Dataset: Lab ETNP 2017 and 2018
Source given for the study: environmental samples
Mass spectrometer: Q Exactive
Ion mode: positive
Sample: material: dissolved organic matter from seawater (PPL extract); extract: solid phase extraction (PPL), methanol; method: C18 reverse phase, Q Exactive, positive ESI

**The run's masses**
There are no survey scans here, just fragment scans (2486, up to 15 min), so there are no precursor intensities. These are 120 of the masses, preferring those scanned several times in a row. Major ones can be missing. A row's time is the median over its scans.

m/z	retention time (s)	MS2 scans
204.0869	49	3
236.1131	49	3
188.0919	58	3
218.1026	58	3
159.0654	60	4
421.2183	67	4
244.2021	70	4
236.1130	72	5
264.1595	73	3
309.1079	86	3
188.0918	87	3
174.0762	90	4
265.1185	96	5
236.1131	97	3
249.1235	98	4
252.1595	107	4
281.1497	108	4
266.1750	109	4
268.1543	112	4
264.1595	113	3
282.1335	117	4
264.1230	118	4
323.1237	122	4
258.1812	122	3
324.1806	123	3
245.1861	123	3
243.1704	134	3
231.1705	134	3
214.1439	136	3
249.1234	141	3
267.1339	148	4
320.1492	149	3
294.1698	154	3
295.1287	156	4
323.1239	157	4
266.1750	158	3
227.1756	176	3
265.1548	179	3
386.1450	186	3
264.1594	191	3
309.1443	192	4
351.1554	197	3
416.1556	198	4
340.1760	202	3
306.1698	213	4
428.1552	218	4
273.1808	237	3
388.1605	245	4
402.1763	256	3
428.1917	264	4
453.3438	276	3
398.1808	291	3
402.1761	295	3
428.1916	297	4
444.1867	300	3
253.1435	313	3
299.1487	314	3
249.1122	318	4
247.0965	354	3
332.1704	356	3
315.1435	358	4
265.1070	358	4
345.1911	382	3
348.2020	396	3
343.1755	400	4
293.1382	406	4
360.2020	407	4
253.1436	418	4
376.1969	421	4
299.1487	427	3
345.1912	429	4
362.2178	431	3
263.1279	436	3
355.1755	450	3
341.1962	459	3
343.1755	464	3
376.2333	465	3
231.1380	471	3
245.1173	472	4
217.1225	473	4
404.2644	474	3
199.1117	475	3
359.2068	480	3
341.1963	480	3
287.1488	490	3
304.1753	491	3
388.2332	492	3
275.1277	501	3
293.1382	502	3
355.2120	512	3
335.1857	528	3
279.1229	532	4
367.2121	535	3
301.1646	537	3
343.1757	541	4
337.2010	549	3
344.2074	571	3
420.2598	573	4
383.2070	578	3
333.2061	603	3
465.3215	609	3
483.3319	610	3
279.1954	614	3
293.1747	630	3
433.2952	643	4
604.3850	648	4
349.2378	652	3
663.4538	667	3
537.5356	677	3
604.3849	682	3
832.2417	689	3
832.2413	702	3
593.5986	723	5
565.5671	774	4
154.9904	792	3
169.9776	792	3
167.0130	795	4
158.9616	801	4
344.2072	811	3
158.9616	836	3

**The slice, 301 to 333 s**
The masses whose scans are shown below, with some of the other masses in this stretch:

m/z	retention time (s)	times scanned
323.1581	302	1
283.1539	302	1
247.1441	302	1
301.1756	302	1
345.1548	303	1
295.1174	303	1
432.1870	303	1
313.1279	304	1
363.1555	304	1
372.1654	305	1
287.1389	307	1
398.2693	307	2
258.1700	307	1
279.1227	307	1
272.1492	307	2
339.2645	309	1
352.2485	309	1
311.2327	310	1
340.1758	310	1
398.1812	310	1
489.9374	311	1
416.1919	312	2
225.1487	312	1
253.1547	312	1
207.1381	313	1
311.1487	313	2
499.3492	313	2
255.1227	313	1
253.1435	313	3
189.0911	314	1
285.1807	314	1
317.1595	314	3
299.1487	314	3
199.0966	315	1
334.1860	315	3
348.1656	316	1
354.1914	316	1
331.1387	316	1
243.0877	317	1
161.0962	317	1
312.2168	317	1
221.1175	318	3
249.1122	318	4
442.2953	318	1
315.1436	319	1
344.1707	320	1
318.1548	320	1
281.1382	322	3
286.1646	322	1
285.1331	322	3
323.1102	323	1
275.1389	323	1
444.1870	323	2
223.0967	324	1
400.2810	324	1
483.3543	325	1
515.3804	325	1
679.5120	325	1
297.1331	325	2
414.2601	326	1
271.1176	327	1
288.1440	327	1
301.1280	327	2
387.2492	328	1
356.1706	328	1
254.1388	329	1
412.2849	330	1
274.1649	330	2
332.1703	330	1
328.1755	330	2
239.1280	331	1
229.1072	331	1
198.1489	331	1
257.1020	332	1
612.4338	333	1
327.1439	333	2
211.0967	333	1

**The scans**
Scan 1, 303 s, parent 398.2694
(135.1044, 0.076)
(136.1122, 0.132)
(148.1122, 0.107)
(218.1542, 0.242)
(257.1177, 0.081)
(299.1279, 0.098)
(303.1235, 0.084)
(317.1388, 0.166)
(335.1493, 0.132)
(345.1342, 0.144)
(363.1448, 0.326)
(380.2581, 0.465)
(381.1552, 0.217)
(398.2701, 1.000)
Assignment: Ion formula probably C25H36NO3+.

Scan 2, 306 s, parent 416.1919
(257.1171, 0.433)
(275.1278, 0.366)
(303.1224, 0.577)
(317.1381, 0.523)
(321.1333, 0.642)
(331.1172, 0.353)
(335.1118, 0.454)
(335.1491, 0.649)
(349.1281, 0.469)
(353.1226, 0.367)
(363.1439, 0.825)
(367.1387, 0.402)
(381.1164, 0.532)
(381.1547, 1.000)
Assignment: C19H30NO9+; most likely C19H26O9 as [M+NH4]+. No structure assigned.
Peak assignments: 257.1171 C16H17O3+ | 275.1278 C16H19O4+ | 303.1224 C17H19O5+ | 317.1381 C18H21O5+ | 321.1333 C17H21O6+ | 331.1172 C18H19O6+ | 335.1118 C17H19O7+ | 335.1491 C18H23O6+ | 349.1281 C18H21O7+ | 353.1226 C17H21O8+ | 363.1439 C19H23O7+ (2 H2O + NH3 lost) | 367.1387 C18H23O8+ | 381.1547 C19H25O8+ (H2O + NH3 lost)

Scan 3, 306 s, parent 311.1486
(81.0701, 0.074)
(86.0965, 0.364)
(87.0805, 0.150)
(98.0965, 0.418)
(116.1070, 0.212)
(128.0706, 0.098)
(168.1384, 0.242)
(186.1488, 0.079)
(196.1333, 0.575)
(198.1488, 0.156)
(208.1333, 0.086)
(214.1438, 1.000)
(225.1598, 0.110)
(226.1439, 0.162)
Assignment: By mass alone: 168.1384 C10H18NO+, 128.0706 C6H10NO2+, 116.1070 C6H14NO+, 98.0965 C6H12N+, 87.0805 C5H11O+, 86.0965 C5H12N+, 81.0701 C6H9+. Possible markers: 86.0965 (leucine or isoleucine immonium).

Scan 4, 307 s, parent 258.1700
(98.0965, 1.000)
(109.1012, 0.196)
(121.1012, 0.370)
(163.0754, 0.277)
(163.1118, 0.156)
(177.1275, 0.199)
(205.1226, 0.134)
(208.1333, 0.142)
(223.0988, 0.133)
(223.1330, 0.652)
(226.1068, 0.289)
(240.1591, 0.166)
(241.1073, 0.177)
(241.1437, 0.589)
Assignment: Composition C13H24NO4+; not identified further.
Peak assignments: 109.1012 C8H13+ (C5H11NO4 lost) | 121.1012 C9H13+ (C4H11NO4 lost) | 163.0754 C10H11O2+ | 163.1118 C11H15O+ | 177.1275 C12H17O+ | 205.1226 C13H17O2+ (2 H2O + NH3 lost) | 208.1333 C12H18NO2+ | 223.1330 C13H19O3+ (H2O + NH3 lost) | 240.1591 C13H22NO3+ (H2O lost) | 241.1437 C13H21O4+ (NH3 lost)

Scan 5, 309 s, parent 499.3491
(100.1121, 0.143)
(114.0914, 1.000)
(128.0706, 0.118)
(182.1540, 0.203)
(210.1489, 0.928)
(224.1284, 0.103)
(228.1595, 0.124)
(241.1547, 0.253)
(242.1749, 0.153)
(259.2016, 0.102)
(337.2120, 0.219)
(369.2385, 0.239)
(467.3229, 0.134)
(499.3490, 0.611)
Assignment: C25H47N4O6+; most likely C25H46N4O6 as [M+H]+. No structure assigned. Class: Fatty Acyls.
Peak assignments: 100.1121 C6H14N+ | 114.0914 C6H12NO+ | 128.0706 C6H10NO2+ | 182.1540 C11H20NO+ | 210.1489 C12H20NO2+ | 224.1284 C12H18NO3+ | 228.1595 C12H22NO3+ | 241.1547 C12H21N2O3+ | 242.1749 C13H24NO3+ | 259.2016 C13H27N2O3+ | 337.2120 C18H29N2O4+ (C7H18N2O2 lost) | 369.2385 C19H33N2O5+ (C6H14N2O lost) | 467.3229 C24H43N4O5+ (CH4O lost) | 499.3490 precursor

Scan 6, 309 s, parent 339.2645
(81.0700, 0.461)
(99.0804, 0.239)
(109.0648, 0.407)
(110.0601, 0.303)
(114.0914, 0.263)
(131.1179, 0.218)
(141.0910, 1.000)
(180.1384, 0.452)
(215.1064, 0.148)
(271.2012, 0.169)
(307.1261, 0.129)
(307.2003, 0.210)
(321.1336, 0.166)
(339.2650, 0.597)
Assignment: Ion formula probably C19H35N2O3+.
Peak assignments: 81.0700 C6H9+ | 99.0804 C6H11O+ | 109.0648 C7H9O+ | 110.0601 C6H8NO+ | 114.0914 C6H12NO+ | 131.1179 C6H15N2O+ | 141.0910 C8H13O2+ (C11H22N2O lost) | 180.1384 C11H18NO+ (C8H17NO2 lost) | 271.2012 C14H27N2O3+ (C5H8 lost) | 339.2650 precursor

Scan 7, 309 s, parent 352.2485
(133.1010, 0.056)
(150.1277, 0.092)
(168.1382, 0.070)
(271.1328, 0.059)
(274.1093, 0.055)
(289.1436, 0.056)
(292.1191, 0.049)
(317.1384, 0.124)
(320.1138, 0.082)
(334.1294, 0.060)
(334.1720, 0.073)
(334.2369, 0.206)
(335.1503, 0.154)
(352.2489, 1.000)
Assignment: Ion formula probably C20H34NO4+. This spectrum alone may not be enough to confirm it.

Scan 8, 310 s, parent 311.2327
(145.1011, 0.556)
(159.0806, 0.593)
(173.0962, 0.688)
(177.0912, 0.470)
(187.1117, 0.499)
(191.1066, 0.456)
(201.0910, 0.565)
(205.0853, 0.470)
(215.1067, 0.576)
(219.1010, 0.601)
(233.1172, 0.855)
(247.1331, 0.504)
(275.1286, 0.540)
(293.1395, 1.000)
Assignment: Unknown.

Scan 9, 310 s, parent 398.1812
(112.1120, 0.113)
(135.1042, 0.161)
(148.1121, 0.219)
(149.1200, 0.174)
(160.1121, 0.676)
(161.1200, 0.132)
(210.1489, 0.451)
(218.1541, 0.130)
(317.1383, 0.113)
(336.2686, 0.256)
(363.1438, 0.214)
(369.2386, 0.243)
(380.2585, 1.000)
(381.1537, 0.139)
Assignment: Ion formula probably C19H28NO8+. This scan alone may not settle the call.
Peak assignments: 160.1121 C11H14N+ | 161.1200 C11H15N+• | 210.1489 C12H20NO2+ (C7H8O6 lost) | 218.1541 C14H20NO+ (C5H8O7 lost) | 317.1383 C18H21O5+ | 363.1438 C19H23O7+ (H2O + NH3 lost) | 381.1537 C19H25O8+ (NH3 lost)

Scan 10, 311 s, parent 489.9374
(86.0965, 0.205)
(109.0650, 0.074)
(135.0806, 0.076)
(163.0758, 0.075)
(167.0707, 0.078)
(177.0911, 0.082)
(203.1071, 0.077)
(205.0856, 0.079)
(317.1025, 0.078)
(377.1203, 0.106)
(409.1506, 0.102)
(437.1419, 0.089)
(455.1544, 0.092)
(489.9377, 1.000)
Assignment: By mass alone: 167.0707 C9H11O3+, 135.0806 C9H11O+, 109.0650 C7H9O+, 86.0965 C5H12N+. Possible markers: 86.0965 (leucine or isoleucine immonium).

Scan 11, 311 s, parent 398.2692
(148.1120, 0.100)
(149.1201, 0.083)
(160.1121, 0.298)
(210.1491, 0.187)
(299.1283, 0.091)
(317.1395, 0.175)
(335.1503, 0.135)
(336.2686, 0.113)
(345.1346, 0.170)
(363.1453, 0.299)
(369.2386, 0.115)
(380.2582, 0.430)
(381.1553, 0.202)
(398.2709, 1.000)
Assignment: Composition C25H36NO3+; not identified further.

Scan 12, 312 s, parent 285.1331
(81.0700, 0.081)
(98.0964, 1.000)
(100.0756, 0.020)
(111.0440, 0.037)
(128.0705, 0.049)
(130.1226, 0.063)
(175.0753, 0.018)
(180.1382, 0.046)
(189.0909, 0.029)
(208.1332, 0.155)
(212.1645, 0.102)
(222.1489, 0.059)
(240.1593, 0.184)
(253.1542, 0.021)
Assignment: Composition C14H21O6+; not identified further. This scan alone may not settle the call. Much of the strong signal is not assigned to this ion.

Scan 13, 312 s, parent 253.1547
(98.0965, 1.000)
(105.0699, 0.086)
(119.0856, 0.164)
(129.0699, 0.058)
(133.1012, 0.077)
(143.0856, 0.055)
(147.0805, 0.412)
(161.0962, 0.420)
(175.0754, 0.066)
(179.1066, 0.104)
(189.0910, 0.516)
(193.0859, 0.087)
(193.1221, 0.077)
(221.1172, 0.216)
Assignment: Ranked ion formulas (unconfirmed): C13H21N2O3+ 0.69. The first would be C13H20N2O3 as [M+H]+. If C13H21N2O3+: fragment formulas: 193.1221 C12H17O2+, 193.0859 C11H13O3+, 189.0910 C12H13O2+, 179.1066 C11H15O2+, 175.0754 C11H11O2+, 161.0962 C11H13O+, 147.0805 C10H11O+, 143.0856 C11H11+, 133.1012 C10H13+, 129.0699 C10H9+, 119.0856 C9H11+, 105.0699 C8H9+, 98.0965 C6H12N+.

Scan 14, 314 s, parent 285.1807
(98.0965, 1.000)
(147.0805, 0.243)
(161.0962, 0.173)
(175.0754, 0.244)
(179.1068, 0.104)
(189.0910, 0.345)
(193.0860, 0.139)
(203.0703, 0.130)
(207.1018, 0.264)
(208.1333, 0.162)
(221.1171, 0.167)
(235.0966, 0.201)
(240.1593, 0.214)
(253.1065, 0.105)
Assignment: Neutral losses: CH3NO to 240.1593. By mass alone: 98.0965 C6H12N+. Ranked ion formulas (unconfirmed): C14H25N2O4+ 0.41.

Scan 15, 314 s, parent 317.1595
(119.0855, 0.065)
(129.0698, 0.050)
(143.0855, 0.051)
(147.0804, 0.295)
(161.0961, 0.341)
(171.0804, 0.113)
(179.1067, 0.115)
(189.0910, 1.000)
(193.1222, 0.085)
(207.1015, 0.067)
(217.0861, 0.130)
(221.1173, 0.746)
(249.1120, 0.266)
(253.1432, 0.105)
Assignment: Composition C15H25O7+; not identified further.
Peak assignments: 119.0855 C9H11+ (C6H14O7 lost) | 129.0698 C10H9+ | 143.0855 C11H11+ | 147.0804 C10H11O+ | 161.0961 C11H13O+ | 171.0804 C12H11O+ | 179.1067 C11H15O2+ (C4H10O5 lost) | 189.0910 C12H13O2+ | 193.1222 C12H17O2+ (C3H8O5 lost) | 207.1015 C12H15O3+ | 217.0861 C13H13O3+ | 221.1173 C13H17O3+ | 249.1120 C14H17O4+ | 253.1432 C14H21O4+ (CH2O2 + H2O lost)

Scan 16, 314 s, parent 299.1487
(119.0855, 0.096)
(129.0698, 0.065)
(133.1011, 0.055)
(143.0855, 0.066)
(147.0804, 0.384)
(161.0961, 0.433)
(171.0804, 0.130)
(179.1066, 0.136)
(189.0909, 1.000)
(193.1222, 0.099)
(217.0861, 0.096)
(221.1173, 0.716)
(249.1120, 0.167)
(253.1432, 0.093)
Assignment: C15H23O6+; most likely C15H22O6 as [M+H]+. No structure assigned.
Peak assignments: 119.0855 C9H11+ (C6H12O6 lost) | 129.0698 C10H9+ | 133.1011 C10H13+ (C5H10O6 lost) | 143.0855 C11H11+ | 147.0804 C10H11O+ (C5H12O5 lost) | 161.0961 C11H13O+ (C4H10O5 lost) | 171.0804 C12H11O+ | 179.1066 C11H15O2+ (C4H8O4 lost) | 189.0909 C12H13O2+ | 193.1222 C12H17O2+ (C3H6O4 lost) | 217.0861 C13H13O3+ | 221.1173 C13H17O3+ (C2H6O3 lost) | 249.1120 C14H17O4+ | 253.1432 C14H21O4+ (CH2O2 lost)

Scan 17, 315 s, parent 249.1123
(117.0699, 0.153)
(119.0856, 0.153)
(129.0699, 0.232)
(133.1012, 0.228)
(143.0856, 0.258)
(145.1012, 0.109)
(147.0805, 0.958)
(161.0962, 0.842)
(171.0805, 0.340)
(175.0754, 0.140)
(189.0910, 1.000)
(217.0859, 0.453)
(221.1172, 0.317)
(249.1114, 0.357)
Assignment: Composition C14H17O4+; not identified further.
Peak assignments: 117.0699 C9H9+ (C5H8O4 lost) | 119.0856 C9H11+ (C5H6O4 lost) | 129.0699 C10H9+ (C4H8O4 lost) | 133.1012 C10H13+ (C4H4O4 lost) | 143.0856 C11H11+ (C3H6O4 lost) | 147.0805 C10H11O+ (C4H6O3 lost) | 161.0962 C11H13O+ (C3H4O3 lost) | 171.0805 C12H11O+ (C2H6O3 lost) | 175.0754 C11H11O2+ (C3H6O2 lost) | 189.0910 C12H13O2+ (C2H4O2 lost) | 217.0859 C13H13O3+ (CH4O lost) | 221.1172 C13H17O3+ (CO lost) | 249.1114 precursor

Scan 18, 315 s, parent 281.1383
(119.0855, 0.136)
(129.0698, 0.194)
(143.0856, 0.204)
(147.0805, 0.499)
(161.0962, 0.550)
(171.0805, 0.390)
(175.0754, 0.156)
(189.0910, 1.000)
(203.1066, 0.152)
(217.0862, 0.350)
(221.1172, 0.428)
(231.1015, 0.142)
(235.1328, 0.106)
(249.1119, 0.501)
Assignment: Composition C15H21O5+; not identified further.
Peak assignments: 119.0855 C9H11+ (C6H10O5 lost) | 129.0698 C10H9+ (C5H12O5 lost) | 143.0856 C11H11+ (C4H10O5 lost) | 147.0805 C10H11O+ (C5H10O4 lost) | 161.0962 C11H13O+ (C4H8O4 lost) | 171.0805 C12H11O+ | 175.0754 C11H11O2+ (C4H10O3 lost) | 189.0910 C12H13O2+ (C3H8O3 lost) | 203.1066 C13H15O2+ (C2H6O3 lost) | 217.0862 C13H13O3+ | 221.1172 C13H17O3+ (C2H4O2 lost) | 231.1015 C14H15O3+ | 235.1328 C14H19O3+ (CH2O2 lost) | 249.1119 C14H17O4+ (CH4O lost)

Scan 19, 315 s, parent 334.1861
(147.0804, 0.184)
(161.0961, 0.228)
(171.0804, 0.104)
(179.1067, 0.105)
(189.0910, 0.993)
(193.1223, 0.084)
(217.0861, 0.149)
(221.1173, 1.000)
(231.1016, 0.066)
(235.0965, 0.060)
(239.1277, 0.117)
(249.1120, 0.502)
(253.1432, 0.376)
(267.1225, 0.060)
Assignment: C15H28NO7+; most likely C15H24O7 as [M+NH4]+. No structure assigned.
Peak assignments: 147.0804 C10H11O+ | 161.0961 C11H13O+ | 171.0804 C12H11O+ | 179.1067 C11H15O2+ | 189.0910 C12H13O2+ | 193.1223 C12H17O2+ | 217.0861 C13H13O3+ | 221.1173 C13H17O3+ | 231.1016 C14H15O3+ | 235.0965 C13H15O4+ | 239.1277 C13H19O4+ | 249.1120 C14H17O4+ | 253.1432 C14H21O4+ | 267.1225 C14H19O5+

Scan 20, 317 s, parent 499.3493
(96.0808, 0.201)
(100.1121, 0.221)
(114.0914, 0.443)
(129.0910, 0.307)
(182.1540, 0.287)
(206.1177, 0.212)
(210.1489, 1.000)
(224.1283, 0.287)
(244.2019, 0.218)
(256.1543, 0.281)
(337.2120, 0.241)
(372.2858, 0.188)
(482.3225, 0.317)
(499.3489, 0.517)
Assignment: C25H47N4O6+; most likely C25H46N4O6 as [M+H]+. No structure assigned. Class: Fatty Acyls.
Peak assignments: 96.0808 C6H10N+ | 100.1121 C6H14N+ | 114.0914 C6H12NO+ | 129.0910 C7H13O2+ | 182.1540 C11H20NO+ | 206.1177 C12H16NO2+ | 210.1489 C12H20NO2+ | 224.1283 C12H18NO3+ | 244.2019 C12H26N3O2+ | 256.1543 C13H22NO4+ | 337.2120 C18H29N2O4+ (C7H18N2O2 lost) | 372.2858 C19H38N3O4+ (C6H9NO2 lost) | 482.3225 C25H44N3O6+ (NH3 lost) | 499.3489 precursor

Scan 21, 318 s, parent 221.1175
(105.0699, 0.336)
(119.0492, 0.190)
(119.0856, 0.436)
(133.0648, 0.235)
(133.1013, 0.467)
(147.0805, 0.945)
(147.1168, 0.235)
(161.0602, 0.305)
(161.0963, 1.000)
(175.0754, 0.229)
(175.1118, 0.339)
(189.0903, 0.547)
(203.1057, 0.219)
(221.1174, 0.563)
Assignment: Composition C13H17O3+; not identified further.
Peak assignments: 105.0699 C8H9+ (C5H8O3 lost) | 119.0492 C8H7O+ (C5H10O2 lost) | 119.0856 C9H11+ (C4H6O3 lost) | 133.0648 C9H9O+ (C4H8O2 lost) | 133.1013 C10H13+ (C3H4O3 lost) | 147.0805 C10H11O+ (C3H6O2 lost) | 147.1168 C11H15+ (C2H2O3 lost) | 161.0602 C10H9O2+ (C3H8O lost) | 161.0963 C11H13O+ (C2H4O2 lost) | 175.0754 C11H11O2+ (C2H6O lost) | 175.1118 C12H15O+ (CH2O2 lost) | 189.0903 C12H13O2+ (CH4O lost) | 221.1174 precursor

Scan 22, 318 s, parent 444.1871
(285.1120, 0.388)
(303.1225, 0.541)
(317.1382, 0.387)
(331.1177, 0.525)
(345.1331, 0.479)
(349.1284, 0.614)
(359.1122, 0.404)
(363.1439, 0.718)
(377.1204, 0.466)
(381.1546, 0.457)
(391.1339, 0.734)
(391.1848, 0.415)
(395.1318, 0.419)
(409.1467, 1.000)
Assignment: Composition C20H30NO10+; not identified further.
Peak assignments: 285.1120 C17H17O4+ | 303.1225 C17H19O5+ | 317.1382 C18H21O5+ | 331.1177 C18H19O6+ | 345.1331 C19H21O6+ | 349.1284 C18H21O7+ | 359.1122 C19H19O7+ | 363.1439 C19H23O7+ | 381.1546 C19H25O8+ (CH5NO2 lost) | 391.1848 C17H29NO9+•

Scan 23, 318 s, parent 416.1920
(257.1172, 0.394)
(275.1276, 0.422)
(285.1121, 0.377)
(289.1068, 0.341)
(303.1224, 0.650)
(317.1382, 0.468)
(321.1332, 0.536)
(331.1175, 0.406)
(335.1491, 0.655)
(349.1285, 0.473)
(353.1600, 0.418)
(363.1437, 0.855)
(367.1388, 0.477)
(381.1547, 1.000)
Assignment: C19H30NO9+; most likely C19H26O9 as [M+NH4]+. No structure assigned.
Peak assignments: 257.1172 C16H17O3+ | 275.1276 C16H19O4+ | 285.1121 C17H17O4+ | 289.1068 C16H17O5+ | 303.1224 C17H19O5+ | 317.1382 C18H21O5+ | 321.1332 C17H21O6+ | 331.1175 C18H19O6+ | 335.1491 C18H23O6+ | 349.1285 C18H21O7+ | 353.1600 C18H25O7+ (CH5NO2 lost) | 363.1437 C19H23O7+ (2 H2O + NH3 lost) | 367.1388 C18H23O8+ | 381.1547 C19H25O8+ (H2O + NH3 lost)

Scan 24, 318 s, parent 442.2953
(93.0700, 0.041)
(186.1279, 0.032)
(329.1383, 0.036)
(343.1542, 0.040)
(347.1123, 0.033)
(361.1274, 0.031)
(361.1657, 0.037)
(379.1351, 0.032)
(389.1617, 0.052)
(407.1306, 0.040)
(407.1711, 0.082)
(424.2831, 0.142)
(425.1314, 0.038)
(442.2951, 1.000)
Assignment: Ion formula probably C27H40NO4+.

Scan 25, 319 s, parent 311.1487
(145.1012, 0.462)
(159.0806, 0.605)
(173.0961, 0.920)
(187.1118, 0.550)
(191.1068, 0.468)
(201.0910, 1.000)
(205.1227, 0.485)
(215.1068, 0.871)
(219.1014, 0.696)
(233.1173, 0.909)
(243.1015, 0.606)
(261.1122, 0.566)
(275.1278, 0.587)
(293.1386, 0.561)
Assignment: C16H23O6+; most likely C16H22O6 as [M+H]+. No structure assigned.
Peak assignments: 159.0806 C11H11O+ (C5H12O5 lost) | 173.0961 C12H13O+ (C4H10O5 lost) | 187.1118 C13H15O+ (C3H8O5 lost) | 191.1068 C12H15O2+ (C4H8O4 lost) | 201.0910 C13H13O2+ | 205.1227 C13H17O2+ (C3H6O4 lost) | 215.1068 C14H15O2+ | 219.1014 C13H15O3+ (C3H8O3 lost) | 233.1173 C14H17O3+ (C2H6O3 lost) | 243.1015 C15H15O3+ | 261.1122 C15H17O4+ | 275.1278 C16H19O4+ (2 H2O lost) | 293.1386 C16H21O5+ (H2O lost)

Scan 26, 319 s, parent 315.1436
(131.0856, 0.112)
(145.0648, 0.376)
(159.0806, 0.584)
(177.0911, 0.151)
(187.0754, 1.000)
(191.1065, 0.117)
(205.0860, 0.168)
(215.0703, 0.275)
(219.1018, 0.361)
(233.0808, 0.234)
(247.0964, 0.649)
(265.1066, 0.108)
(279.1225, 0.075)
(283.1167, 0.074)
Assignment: C15H23O7+; most likely C15H22O7 as [M+H]+. No structure assigned.
Peak assignments: 131.0856 C10H11+ (C5H12O7 lost) | 145.0648 C10H9O+ | 159.0806 C11H11O+ | 177.0911 C11H13O2+ (C4H10O5 lost) | 187.0754 C12H11O2+ | 191.1065 C12H15O2+ (C3H8O5 lost) | 205.0860 C12H13O3+ | 215.0703 C13H11O3+ | 219.1018 C13H15O3+ | 233.0808 C13H13O4+ | 247.0964 C14H15O4+ | 265.1066 C14H17O5+ | 279.1225 C15H19O5+ (2 H2O lost) | 283.1167 C14H19O6+ (CH4O lost)

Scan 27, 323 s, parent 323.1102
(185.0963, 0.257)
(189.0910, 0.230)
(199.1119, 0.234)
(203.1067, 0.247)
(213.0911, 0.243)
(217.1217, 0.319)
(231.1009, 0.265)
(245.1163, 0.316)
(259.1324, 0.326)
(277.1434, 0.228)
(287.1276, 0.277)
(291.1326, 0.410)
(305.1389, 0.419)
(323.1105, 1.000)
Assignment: C14H20NaO7+; most likely C14H20O7 as [M+Na]+. No structure assigned. This ion alone may not settle the call.
Peak assignments: 185.0963 C13H13O+ | 189.0910 C12H13O2+ | 203.1067 C13H15O2+ | 231.1009 C14H15O3+ | 323.1105 precursor

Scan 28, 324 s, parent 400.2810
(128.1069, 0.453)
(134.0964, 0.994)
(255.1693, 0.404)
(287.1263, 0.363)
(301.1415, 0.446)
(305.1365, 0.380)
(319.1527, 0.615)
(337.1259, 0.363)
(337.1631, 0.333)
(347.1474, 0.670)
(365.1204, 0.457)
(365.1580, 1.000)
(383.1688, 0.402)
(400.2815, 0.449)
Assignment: By mass alone: 134.0964 C9H12N+, 128.1069 C7H14NO+.

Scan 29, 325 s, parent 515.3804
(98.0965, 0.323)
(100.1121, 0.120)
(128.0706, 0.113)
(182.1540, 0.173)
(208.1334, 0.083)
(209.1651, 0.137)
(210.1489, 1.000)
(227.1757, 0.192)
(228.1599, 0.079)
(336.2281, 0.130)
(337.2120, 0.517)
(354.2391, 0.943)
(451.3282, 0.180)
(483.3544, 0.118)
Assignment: Neutral losses: CH4O to 483.3544. By mass alone: 128.0706 C6H10NO2+, 100.1121 C6H14N+, 98.0965 C6H12N+.

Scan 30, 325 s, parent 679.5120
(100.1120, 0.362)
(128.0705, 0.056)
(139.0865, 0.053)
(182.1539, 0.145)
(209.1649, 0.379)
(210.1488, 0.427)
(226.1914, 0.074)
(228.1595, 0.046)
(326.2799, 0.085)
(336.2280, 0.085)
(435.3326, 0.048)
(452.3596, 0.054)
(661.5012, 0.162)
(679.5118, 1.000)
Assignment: Tentatively O=C1CCCCC(=O)NCCCCCCNC(=O)CCCCC(=O)NCCCCCCNC(=O)CCCCC(=O)NCCCCCCN1 or a related isomer (C36H66N6O6, [M+H]+). Class: Lactams.
Ranked candidates for C36H66N6O6 [M+H]+: O=C1CCCCC(=O)NCCCCCCNC(=O)CCCCC(=O)NCCCCCCNC(=O)CCCCC(=O)NCCCCCCN1 0.35 | other 0.65
Peak assignments: 100.1120 C6H14N+ | 128.0705 C6H10NO2+ | 139.0865 C7H11N2O+ | 182.1539 C11H20NO+ | 209.1649 C12H21N2O+ | 210.1488 C12H20NO2+ | 226.1914 C12H24N3O+ | 228.1595 C12H22NO3+ | 326.2799 C18H36N3O2+ | 336.2280 C18H30N3O3+ | 435.3326 C24H43N4O3+ | 452.3596 C24H46N5O3+ | 661.5012 C36H65N6O5+ (H2O lost) | 679.5118 precursor

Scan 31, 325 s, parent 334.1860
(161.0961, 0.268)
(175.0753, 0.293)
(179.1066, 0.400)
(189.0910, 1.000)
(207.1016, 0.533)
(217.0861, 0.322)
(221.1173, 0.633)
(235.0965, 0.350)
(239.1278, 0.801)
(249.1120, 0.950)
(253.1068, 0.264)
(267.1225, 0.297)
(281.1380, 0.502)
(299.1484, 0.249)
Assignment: C15H28NO7+; most likely C15H24O7 as [M+NH4]+. No structure assigned.
Peak assignments: 161.0961 C11H13O+ | 175.0753 C11H11O2+ | 179.1066 C11H15O2+ | 189.0910 C12H13O2+ | 207.1016 C12H15O3+ | 217.0861 C13H13O3+ | 221.1173 C13H17O3+ | 235.0965 C13H15O4+ | 239.1278 C13H19O4+ | 249.1120 C14H17O4+ | 253.1068 C13H17O5+ | 267.1225 C14H19O5+ | 281.1380 C15H21O5+ (2 H2O + NH3 lost) | 299.1484 C15H23O6+ (H2O + NH3 lost)

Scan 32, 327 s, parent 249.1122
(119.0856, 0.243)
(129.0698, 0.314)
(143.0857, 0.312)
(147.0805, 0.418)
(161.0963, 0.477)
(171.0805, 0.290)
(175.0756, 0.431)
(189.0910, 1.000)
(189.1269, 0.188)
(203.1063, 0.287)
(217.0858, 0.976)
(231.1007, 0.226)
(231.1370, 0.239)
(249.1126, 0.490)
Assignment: Composition C14H17O4+; not identified further.
Peak assignments: 119.0856 C9H11+ (C5H6O4 lost) | 129.0698 C10H9+ (C4H8O4 lost) | 143.0857 C11H11+ (C3H6O4 lost) | 147.0805 C10H11O+ (C4H6O3 lost) | 161.0963 C11H13O+ (C3H4O3 lost) | 171.0805 C12H11O+ (C2H6O3 lost) | 175.0756 C11H11O2+ (C3H6O2 lost) | 189.0910 C12H13O2+ (C2H4O2 lost) | 203.1063 C13H15O2+ (CH2O2 lost) | 217.0858 C13H13O3+ (CH4O lost) | 231.1007 C14H15O3+ (H2O lost) | 249.1126 precursor

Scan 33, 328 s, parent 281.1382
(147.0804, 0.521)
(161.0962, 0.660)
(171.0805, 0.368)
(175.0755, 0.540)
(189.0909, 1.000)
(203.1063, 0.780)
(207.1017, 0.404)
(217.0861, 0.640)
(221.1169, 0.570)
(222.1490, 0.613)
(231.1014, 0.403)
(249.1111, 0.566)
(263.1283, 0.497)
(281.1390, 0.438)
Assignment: Composition C15H21O5+; not identified further.
Peak assignments: 147.0804 C10H11O+ (C5H10O4 lost) | 161.0962 C11H13O+ (C4H8O4 lost) | 171.0805 C12H11O+ | 175.0755 C11H11O2+ (C4H10O3 lost) | 189.0909 C12H13O2+ (C3H8O3 lost) | 203.1063 C13H15O2+ (C2H6O3 lost) | 207.1017 C12H15O3+ (C3H6O2 lost) | 217.0861 C13H13O3+ | 221.1169 C13H17O3+ (C2H4O2 lost) | 231.1014 C14H15O3+ | 263.1283 C15H19O4+ (H2O lost) | 281.1390 precursor

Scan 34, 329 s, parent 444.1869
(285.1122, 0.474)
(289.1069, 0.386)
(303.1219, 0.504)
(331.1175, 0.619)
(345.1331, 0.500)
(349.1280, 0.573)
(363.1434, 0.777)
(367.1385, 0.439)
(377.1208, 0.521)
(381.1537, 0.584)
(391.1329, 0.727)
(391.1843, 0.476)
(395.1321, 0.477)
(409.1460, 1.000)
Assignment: Composition C20H30NO10+; not identified further.
Peak assignments: 285.1122 C17H17O4+ | 303.1219 C17H19O5+ | 331.1175 C18H19O6+ | 345.1331 C19H21O6+ | 349.1280 C18H21O7+ | 363.1434 C19H23O7+ | 367.1385 C18H23O8+ (C2H7NO2 lost) | 381.1537 C19H25O8+ (CH5NO2 lost) | 391.1843 C17H29NO9+•

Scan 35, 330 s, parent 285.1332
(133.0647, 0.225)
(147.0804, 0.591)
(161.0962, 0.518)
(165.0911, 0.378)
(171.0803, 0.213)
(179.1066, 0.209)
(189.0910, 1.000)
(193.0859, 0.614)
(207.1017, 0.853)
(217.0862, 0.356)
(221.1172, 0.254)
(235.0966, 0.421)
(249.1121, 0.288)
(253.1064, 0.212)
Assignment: C14H21O6+; most likely C14H20O6 as [M+H]+. No structure assigned.
Peak assignments: 133.0647 C9H9O+ (C5H12O5 lost) | 147.0804 C10H11O+ (C4H10O5 lost) | 161.0962 C11H13O+ (C3H8O5 lost) | 165.0911 C10H13O2+ (C4H8O4 lost) | 171.0803 C12H11O+ | 179.1066 C11H15O2+ (C3H6O4 lost) | 189.0910 C12H13O2+ | 193.0859 C11H13O3+ (C3H8O3 lost) | 207.1017 C12H15O3+ (C2H6O3 lost) | 217.0862 C13H13O3+ | 221.1172 C13H17O3+ (CH2O2 + H2O lost) | 235.0966 C13H15O4+ | 249.1121 C14H17O4+ (2 H2O lost) | 253.1064 C13H17O5+ (CH4O lost)

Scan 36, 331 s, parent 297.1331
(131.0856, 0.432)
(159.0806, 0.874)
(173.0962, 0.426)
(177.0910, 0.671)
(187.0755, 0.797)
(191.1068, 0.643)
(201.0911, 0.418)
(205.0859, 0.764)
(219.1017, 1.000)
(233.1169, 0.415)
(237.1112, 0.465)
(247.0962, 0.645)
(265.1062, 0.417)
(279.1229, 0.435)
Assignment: Composition C15H21O6+; not identified further.
Peak assignments: 131.0856 C10H11+ (C5H10O6 lost) | 159.0806 C11H11O+ (C4H10O5 lost) | 173.0962 C12H13O+ (C3H8O5 lost) | 177.0910 C11H13O2+ (C4H8O4 lost) | 187.0755 C12H11O2+ | 191.1068 C12H15O2+ (C3H6O4 lost) | 201.0911 C13H13O2+ | 205.0859 C12H13O3+ (C3H8O3 lost) | 219.1017 C13H15O3+ (C2H6O3 lost) | 233.1169 C14H17O3+ (CH2O2 + H2O lost) | 247.0962 C14H15O4+ | 265.1062 C14H17O5+ (CH4O lost) | 279.1229 C15H19O5+ (H2O lost)

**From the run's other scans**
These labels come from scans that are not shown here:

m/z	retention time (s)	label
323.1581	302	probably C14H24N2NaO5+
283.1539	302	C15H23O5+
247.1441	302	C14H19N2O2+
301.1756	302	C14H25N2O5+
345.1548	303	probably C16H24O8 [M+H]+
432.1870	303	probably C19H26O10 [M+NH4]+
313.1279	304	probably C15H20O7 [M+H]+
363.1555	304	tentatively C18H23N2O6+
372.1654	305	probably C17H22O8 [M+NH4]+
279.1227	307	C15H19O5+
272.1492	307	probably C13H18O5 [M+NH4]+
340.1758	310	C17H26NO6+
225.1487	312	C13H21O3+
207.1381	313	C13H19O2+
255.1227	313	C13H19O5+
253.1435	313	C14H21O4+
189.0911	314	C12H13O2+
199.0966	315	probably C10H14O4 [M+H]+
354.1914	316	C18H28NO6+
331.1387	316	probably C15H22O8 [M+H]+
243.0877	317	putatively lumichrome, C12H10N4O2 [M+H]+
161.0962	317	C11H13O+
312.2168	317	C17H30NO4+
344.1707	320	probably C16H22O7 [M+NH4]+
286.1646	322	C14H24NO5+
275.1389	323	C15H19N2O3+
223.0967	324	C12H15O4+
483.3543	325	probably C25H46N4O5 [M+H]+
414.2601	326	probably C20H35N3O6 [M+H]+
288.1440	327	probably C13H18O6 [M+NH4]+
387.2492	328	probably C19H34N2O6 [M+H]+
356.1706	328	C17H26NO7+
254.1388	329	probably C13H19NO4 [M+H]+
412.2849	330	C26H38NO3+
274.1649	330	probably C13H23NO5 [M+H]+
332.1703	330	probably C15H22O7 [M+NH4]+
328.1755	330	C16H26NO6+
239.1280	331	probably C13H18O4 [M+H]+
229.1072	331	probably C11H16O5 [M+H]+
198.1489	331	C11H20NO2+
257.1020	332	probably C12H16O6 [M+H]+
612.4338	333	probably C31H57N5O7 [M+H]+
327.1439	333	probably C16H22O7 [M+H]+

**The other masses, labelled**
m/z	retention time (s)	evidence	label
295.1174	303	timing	probably [M+H-H2O]+ of the molecule that gives 313.1279 (C15H20O7)
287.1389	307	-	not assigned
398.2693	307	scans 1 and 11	tentatively C25H36NO3+
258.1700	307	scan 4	C13H24NO4+
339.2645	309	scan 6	tentatively C19H35N2O3+
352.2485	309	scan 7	tentatively C20H34NO4+
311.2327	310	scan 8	not assigned
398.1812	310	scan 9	tentatively C19H28NO8+
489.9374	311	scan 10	not assigned
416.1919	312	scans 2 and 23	probably C19H26O9 [M+NH4]+
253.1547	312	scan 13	not assigned
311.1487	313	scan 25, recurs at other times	probably C16H22O6 [M+H]+ (perhaps background, or a peak's tail)
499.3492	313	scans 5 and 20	probably C25H46N4O6 [M+H]+
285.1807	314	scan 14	not assigned
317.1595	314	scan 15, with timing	probably [M+H]+ of the molecule that gives 334.1860 (C15H24O7)
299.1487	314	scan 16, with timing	probably [M+H-H2O]+ of the molecule that gives 334.1860 (C15H24O7)
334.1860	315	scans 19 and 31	probably C15H24O7 [M+NH4]+
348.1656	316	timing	probably [M+NH4]+ of the molecule that gives 331.1387 (C15H22O8)
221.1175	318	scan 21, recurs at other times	C13H17O3+ (perhaps background, or a peak's tail)
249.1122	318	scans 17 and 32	C14H17O4+
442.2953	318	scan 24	tentatively C27H40NO4+
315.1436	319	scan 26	probably C15H22O7 [M+H]+
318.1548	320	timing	probably [M+NH4]+ of the molecule that gives 323.1102 (C14H20O7)
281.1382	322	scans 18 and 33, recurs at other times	C15H21O5+ (perhaps background, or a peak's tail)
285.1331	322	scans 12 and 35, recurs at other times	probably C14H20O6 [M+H]+ (perhaps background, or a peak's tail)
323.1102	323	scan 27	probably C14H20O7 [M+Na]+
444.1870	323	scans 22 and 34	C20H30NO10+
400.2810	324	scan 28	not assigned
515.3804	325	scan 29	not assigned
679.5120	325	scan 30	tentatively O=C1CCCCC(=O)NCCCCCCNC(=O)CCCCC(=O)NCCCCCCNC(=O)CCCCC(=O)NCCCCCCN1 or an isomer, C36H66N6O6 [M+H]+, usually a lab contaminant
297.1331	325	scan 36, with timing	probably [M+H-H2O]+ of the molecule that gives 332.1703 (C15H22O7)
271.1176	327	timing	probably [M+H]+ of the molecule that gives 288.1440 (C13H18O6)
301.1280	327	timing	probably [M+H]+ of the molecule that gives 323.1102 (C14H20O7)
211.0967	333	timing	probably [M+H-H2O]+ of the molecule that gives 229.1072 (C11H16O5)

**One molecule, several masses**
- At 304 s, 2 masses probably come from one molecule, C15H20O7: 313.1279 [M+H]+ and 295.1174 [M+H-H2O]+.
- At 315 s, 3 masses probably come from one molecule, C15H24O7: 334.1860 [M+NH4]+, 317.1595 [M+H]+ and 299.1487 [M+H-H2O]+.
- At 316 s, 2 masses probably come from one molecule, C15H22O8: 331.1387 [M+H]+ and 348.1656 [M+NH4]+.
- At 323 s, 3 masses probably come from one molecule, C14H20O7: 323.1102 [M+Na]+, 301.1280 [M+H]+ and 318.1548 [M+NH4]+.
- At 327 s, 2 masses probably come from one molecule, C13H18O6: 288.1440 [M+NH4]+ and 271.1176 [M+H]+.
- At 330 s, 2 masses probably come from one molecule, C15H22O7: 332.1703 [M+NH4]+ and 297.1331 [M+H-H2O]+.
- At 331 s, 2 masses probably come from one molecule, C11H16O5: 229.1072 [M+H]+ and 211.0967 [M+H-H2O]+.